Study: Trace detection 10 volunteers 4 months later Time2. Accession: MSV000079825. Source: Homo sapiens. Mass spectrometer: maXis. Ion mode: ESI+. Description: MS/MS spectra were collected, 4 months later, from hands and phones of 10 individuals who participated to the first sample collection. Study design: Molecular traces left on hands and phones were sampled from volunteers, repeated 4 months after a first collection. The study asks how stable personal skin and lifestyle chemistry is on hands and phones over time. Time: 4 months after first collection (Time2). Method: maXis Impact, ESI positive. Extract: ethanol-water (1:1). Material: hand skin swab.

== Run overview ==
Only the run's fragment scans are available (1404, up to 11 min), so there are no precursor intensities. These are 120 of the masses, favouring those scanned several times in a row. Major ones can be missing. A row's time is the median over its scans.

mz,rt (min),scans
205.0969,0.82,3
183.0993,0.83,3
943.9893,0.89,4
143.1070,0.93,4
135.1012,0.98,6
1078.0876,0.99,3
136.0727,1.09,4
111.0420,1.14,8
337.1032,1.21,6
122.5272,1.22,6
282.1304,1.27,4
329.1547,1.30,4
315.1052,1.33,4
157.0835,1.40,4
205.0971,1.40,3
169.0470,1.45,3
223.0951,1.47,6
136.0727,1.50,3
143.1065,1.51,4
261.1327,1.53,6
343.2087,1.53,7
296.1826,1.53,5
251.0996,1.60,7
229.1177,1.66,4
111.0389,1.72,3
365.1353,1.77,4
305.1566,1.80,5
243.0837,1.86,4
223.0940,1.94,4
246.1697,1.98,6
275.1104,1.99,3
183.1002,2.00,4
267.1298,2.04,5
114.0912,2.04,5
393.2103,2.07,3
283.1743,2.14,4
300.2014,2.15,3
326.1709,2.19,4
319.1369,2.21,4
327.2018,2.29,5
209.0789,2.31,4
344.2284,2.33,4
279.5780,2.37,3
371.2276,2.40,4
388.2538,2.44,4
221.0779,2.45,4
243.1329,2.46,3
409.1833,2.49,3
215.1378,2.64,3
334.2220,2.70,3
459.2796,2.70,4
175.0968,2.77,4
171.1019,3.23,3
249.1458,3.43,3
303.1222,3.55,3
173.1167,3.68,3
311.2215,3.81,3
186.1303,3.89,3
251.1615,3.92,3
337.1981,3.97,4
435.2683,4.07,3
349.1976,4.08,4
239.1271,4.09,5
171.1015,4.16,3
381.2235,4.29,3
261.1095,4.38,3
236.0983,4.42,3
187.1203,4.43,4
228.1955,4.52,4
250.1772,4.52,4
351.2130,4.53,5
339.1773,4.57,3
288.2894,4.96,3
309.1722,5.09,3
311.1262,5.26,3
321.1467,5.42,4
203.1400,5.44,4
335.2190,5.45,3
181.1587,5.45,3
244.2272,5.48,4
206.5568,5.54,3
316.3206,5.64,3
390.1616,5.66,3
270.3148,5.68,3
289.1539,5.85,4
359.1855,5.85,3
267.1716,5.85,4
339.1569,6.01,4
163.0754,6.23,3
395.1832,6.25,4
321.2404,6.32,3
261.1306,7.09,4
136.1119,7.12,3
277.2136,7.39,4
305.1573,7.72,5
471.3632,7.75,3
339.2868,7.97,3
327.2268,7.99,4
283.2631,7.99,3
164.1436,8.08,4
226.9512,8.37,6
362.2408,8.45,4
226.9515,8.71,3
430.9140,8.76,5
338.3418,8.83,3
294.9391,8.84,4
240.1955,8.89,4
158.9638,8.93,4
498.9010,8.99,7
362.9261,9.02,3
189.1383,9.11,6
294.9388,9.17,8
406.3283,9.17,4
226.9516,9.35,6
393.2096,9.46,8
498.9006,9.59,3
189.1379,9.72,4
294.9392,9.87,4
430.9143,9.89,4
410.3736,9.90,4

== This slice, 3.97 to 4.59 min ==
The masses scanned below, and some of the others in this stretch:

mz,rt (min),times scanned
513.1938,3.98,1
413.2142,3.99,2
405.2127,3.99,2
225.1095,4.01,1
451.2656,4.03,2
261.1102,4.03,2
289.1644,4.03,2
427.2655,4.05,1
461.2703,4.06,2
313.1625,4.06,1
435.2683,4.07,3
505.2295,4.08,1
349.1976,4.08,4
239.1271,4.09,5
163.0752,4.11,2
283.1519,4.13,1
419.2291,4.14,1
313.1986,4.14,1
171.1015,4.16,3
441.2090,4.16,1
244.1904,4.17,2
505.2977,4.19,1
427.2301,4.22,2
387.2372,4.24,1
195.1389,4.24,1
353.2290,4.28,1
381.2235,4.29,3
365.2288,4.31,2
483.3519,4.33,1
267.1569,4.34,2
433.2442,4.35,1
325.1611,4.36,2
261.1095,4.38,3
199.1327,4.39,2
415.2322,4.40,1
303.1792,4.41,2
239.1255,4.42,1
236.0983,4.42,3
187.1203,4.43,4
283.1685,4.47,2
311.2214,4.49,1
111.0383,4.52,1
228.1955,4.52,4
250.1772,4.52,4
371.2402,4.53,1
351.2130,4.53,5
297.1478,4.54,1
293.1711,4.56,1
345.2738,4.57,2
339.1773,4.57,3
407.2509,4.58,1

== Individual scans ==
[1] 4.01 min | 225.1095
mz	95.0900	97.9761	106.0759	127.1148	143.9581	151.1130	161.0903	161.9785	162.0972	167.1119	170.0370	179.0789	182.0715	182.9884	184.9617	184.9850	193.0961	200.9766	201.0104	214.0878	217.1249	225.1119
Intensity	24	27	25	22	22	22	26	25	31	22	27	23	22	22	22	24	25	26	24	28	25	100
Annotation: Ion formula probably C10H18NaO4+. Another ion of the same compound would help confirm this. Some main peaks are unassigned, so the spectrum may be mixed.

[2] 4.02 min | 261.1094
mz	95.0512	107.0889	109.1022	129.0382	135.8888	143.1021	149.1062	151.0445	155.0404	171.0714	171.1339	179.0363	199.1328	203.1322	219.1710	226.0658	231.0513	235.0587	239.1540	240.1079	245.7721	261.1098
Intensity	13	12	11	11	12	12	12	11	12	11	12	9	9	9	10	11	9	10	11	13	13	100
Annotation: Ion formula probably C13H18NaO4+. Another ion of the same compound would help confirm this. Some main peaks are unassigned, so the spectrum may be mixed.

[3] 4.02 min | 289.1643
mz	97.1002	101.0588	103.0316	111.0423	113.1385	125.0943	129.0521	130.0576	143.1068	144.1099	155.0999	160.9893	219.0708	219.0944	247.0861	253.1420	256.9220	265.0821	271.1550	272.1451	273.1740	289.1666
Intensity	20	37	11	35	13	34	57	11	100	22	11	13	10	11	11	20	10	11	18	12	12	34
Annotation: Ion formula probably C14H25O6+. A better scan would help confirm this.
Peak formulas, by exact mass:
  97.1002 C7H13+
  101.0588 C5H9O2+
  111.0423 C6H7O2+
  125.0943 C8H13O+
  143.1068 C8H15O2+
  253.1420 C14H21O4+ loss of 2 H2O
  271.1550 C14H23O5+ loss of H2O
  289.1666 C14H25O6+ (precursor)

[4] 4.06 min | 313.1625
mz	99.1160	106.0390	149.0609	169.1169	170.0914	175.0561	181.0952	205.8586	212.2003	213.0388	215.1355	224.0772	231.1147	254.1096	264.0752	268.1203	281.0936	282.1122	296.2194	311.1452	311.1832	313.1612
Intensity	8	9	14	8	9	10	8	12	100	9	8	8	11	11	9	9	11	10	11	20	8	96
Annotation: Ion formula probably C14H26NaO6+. Another ion of the same compound would help confirm this.

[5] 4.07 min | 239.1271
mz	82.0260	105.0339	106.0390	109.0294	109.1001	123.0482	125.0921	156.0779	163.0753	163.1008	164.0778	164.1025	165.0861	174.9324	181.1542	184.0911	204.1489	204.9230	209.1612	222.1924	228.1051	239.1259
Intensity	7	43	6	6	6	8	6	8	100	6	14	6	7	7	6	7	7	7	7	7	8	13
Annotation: Ion formula probably C13H19O4+.
Peak formulas, by exact mass:
  105.0339 C7H5O+
  109.0294 C6H5O2+
  109.1001 C8H13+
  163.0753 C10H11O2+ loss of C3H8O2
  239.1259 C13H19O4+ (precursor)
Ranked candidates for C13H18O4 [M+H]+:
  1-(2-hydroxypropoxy)propan-2-yl benzoate, CC(O)COCC(C)OC(=O)c1ccccc1, p=0.18
  1-(1-hydroxypropan-2-yloxy)propan-2-yl benzoate, CC(CO)OCC(C)OC(=O)c1ccccc1, p=0.10
  other, p=0.72

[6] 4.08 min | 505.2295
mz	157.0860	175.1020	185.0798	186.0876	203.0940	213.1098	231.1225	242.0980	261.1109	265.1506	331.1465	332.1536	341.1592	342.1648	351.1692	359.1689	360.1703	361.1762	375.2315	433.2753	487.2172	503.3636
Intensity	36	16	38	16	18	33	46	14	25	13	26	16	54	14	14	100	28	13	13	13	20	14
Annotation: Ion formula probably C23H37O12+.
Peak formulas, by exact mass:
  157.0860 C8H13O3+
  185.0798 C9H13O4+
  213.1098 C11H17O4+
  231.1225 C11H19O5+
  261.1109 C15H17O4+
  341.1592 C17H25O7+
  359.1689 C17H27O8+
  487.2172 C23H35O11+ loss of H2O

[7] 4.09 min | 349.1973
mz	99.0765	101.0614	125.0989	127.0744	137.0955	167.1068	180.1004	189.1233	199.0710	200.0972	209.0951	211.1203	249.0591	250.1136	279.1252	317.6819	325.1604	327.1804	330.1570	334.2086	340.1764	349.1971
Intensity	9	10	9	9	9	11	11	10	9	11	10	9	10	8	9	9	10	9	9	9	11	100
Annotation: Ion formula probably C18H30NaO5+. Another ion of the same compound would help confirm this.

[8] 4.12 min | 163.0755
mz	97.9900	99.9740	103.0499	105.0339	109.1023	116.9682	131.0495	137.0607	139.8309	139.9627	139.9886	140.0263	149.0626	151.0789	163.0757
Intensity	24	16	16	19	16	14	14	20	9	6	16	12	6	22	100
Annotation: Ion formula probably C10H11O2+. May be an in-source fragment.

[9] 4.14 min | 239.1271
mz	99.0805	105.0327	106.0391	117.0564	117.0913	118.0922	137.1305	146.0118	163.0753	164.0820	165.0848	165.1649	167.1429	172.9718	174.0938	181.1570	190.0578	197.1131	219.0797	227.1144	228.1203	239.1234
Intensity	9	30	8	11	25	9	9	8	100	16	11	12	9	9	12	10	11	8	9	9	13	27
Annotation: C13H19O4+; most likely C13H18O4 as [M+H]+. No structure assigned.
Peak formulas, by exact mass:
  99.0805 C6H11O+
  105.0327 C7H5O+
  117.0564 C5H9O3+
  117.0913 C6H13O2+
  137.1305 C10H17+
  163.0753 C10H11O2+ loss of C3H8O2
  167.1429 C11H19O+ loss of C2O3
Ranked candidates for C13H18O4 [M+H]+:
  1-(2-hydroxypropoxy)propan-2-yl benzoate, CC(O)COCC(C)OC(=O)c1ccccc1, p=0.38
  1-(1-hydroxypropan-2-yloxy)propan-2-yl benzoate, CC(CO)OCC(C)OC(=O)c1ccccc1, p=0.08
  other, p=0.54

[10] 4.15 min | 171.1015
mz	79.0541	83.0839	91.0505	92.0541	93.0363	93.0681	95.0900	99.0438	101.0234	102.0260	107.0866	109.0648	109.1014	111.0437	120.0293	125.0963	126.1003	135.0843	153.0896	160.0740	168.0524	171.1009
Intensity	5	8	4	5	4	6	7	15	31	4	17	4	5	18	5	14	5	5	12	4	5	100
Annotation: C9H15O3+; most likely C9H14O3 as [M+H]+. No structure assigned.
Peak formulas, by exact mass:
  79.0541 C6H7+ loss of C3H8O3
  83.0839 C6H11+ loss of C3H4O3
  93.0681 C7H9+ loss of C2H6O3
  99.0438 C5H7O2+ loss of C4H8O
  101.0234 C4H5O3+ loss of C5H10
  107.0866 C8H11+ loss of CH2O2 + H2O
  109.0648 C7H9O+ loss of C2H6O2
  109.1014 C8H13+ loss of CH2O3
  111.0437 C6H7O2+ loss of C3H8O
  125.0963 C8H13O+ loss of CH2O2
  153.0896 C9H13O2+ loss of H2O
  171.1009 C9H15O3+ (precursor)

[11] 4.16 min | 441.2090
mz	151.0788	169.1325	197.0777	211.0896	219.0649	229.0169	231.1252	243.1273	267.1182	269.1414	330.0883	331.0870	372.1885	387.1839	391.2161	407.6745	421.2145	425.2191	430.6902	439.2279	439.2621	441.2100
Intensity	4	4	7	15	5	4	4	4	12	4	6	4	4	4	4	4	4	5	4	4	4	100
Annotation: Ion formula probably C20H34NaO9+. Another ion of the same compound would help confirm this.

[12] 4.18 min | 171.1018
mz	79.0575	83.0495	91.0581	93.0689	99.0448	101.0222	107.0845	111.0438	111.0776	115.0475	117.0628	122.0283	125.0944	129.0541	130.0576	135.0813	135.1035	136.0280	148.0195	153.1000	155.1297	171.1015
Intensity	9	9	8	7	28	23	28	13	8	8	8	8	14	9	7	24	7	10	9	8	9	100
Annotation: Composition C9H15O3+; not identified further.

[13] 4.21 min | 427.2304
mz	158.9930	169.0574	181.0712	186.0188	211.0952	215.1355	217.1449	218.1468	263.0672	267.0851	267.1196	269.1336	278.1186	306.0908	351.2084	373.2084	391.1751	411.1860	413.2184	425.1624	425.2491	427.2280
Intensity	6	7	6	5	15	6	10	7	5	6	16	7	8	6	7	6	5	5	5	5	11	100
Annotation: Ion formula probably C20H36NaO8+. Another ion of the same compound would help confirm this.

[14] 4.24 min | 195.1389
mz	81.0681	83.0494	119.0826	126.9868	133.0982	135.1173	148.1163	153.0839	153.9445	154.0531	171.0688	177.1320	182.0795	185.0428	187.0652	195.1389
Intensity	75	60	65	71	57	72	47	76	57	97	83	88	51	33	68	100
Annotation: Ion formula probably C12H19O2+. A better scan would help confirm this.

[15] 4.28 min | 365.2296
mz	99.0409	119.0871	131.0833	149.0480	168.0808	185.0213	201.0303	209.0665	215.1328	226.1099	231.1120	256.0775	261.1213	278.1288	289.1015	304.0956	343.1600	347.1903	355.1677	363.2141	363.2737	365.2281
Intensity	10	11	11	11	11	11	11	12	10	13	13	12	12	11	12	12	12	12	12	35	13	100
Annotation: Ion formula probably C21H33O5+. This spectrum alone may not be enough to confirm it. Some main peaks are unassigned, so the spectrum may be mixed.

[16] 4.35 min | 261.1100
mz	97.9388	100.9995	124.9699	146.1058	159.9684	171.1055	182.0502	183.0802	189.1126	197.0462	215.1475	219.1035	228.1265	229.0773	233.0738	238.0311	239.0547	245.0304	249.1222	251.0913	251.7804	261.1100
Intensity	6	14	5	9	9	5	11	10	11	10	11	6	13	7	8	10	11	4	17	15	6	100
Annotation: Ion formula probably C13H18NaO4+. Another ion of the same compound would help confirm this.

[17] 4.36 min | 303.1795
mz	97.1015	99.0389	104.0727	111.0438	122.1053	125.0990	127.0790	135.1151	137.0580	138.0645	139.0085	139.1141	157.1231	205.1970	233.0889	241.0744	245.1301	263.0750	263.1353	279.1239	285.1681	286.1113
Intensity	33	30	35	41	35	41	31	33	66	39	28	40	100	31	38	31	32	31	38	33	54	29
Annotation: Ion formula probably C15H27O6+. Some main peaks are unassigned, so the spectrum may be mixed.

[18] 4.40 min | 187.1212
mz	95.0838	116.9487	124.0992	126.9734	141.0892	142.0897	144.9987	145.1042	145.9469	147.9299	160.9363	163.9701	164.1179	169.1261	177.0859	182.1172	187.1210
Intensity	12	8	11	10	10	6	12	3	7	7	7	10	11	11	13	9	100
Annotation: Composition C10H16N2Na+; not identified further. Another ion of the same compound would help confirm this.

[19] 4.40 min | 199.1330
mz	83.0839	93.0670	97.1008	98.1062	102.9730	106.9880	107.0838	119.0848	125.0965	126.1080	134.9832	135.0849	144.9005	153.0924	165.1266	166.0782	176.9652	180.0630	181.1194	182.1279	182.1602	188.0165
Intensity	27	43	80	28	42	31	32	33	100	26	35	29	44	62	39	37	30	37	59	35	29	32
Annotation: Ion formula probably C11H19O3+.

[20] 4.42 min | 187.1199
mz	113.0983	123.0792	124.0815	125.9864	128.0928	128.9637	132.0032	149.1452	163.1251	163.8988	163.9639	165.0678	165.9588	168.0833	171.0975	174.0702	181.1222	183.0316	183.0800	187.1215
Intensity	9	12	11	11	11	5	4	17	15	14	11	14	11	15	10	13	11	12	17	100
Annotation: Composition C10H16N2Na+; not identified further. Another ion of the same compound would help confirm this. Some main peaks are unassigned, so the spectrum may be mixed.

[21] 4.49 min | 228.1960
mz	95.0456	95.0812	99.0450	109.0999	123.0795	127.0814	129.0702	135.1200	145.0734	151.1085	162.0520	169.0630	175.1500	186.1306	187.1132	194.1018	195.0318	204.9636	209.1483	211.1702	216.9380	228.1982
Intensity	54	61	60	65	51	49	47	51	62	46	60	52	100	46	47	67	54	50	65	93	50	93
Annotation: Ion formula probably C13H26NO2+. Some main peaks are unassigned, so the spectrum may be mixed.

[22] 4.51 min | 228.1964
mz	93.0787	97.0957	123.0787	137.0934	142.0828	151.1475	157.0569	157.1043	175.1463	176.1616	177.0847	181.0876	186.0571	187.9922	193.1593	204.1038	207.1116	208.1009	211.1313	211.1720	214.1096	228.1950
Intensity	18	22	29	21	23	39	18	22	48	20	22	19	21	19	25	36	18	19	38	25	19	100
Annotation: Ion formula probably C13H26NO2+. Some main peaks are unassigned, so the spectrum may be mixed.

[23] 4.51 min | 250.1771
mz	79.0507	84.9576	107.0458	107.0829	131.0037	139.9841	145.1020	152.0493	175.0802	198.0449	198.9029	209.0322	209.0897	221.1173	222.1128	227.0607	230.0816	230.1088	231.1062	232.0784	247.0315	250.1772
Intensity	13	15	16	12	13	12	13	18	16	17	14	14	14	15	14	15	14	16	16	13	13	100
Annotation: Ion formula probably C15H24NO2+. A better scan would help confirm this. Some main peaks are unassigned, so the spectrum may be mixed.

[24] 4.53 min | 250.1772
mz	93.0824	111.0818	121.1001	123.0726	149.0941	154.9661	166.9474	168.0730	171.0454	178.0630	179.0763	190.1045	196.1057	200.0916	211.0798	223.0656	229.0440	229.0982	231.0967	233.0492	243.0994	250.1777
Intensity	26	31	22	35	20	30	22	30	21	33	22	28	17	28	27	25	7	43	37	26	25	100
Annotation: Ion formula probably C15H24NO2+. A better scan would help confirm this. Some main peaks are unassigned, so the spectrum may be mixed.

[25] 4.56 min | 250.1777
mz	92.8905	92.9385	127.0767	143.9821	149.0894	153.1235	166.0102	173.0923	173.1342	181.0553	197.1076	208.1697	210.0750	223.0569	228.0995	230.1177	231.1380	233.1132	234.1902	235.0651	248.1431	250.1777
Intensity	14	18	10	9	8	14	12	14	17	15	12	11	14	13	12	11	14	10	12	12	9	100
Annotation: Ion formula probably C15H24NO2+. A better scan would help confirm this.

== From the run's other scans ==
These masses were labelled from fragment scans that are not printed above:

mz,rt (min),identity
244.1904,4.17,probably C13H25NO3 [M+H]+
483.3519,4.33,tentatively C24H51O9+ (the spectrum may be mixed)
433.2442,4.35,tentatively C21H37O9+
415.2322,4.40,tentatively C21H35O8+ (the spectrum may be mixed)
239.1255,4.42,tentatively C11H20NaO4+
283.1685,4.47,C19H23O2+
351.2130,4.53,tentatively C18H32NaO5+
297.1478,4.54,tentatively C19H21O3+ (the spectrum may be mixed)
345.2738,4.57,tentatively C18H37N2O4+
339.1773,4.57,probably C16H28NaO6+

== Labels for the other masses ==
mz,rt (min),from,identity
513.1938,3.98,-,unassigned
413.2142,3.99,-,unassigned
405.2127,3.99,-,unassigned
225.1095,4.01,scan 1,tentatively C10H18NaO4+ (the spectrum may be mixed)
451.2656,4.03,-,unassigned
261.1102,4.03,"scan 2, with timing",probably [M+Na]+ of the molecule that gives 239.1271 (C13H18O4)
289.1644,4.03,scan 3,tentatively C14H25O6+
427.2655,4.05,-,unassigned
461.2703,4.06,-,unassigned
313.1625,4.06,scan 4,tentatively C14H26NaO6+
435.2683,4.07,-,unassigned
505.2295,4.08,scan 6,tentatively C23H37O12+
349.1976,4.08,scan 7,tentatively C18H30NaO5+
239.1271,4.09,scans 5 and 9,probably C13H18O4 [M+H]+
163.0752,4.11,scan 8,tentatively C10H11O2+
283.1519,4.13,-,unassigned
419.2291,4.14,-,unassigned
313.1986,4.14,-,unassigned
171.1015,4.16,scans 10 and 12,probably C9H14O3 [M+H]+
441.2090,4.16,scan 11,tentatively C20H34NaO9+
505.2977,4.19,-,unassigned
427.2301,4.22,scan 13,tentatively C20H36NaO8+
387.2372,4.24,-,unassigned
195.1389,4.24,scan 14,tentatively C12H19O2+
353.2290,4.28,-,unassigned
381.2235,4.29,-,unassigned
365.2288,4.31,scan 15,tentatively C21H33O5+ (the spectrum may be mixed)
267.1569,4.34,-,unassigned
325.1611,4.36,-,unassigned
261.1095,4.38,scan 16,tentatively C13H18NaO4+
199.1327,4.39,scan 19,tentatively C11H19O3+
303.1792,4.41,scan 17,tentatively C15H27O6+ (the spectrum may be mixed)
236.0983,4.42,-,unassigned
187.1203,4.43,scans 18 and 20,probably C10H16N2Na+
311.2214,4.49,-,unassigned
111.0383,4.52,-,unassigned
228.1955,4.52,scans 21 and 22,tentatively C13H26NO2+ (the spectrum may be mixed)
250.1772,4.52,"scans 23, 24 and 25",tentatively C15H24NO2+ (the spectrum may be mixed)
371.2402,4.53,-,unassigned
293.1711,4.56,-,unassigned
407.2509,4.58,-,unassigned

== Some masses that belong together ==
- At 4.09 min, 2 masses probably come from one molecule, C13H18O4: 239.1271 [M+H]+ and 261.1102 [M+Na]+.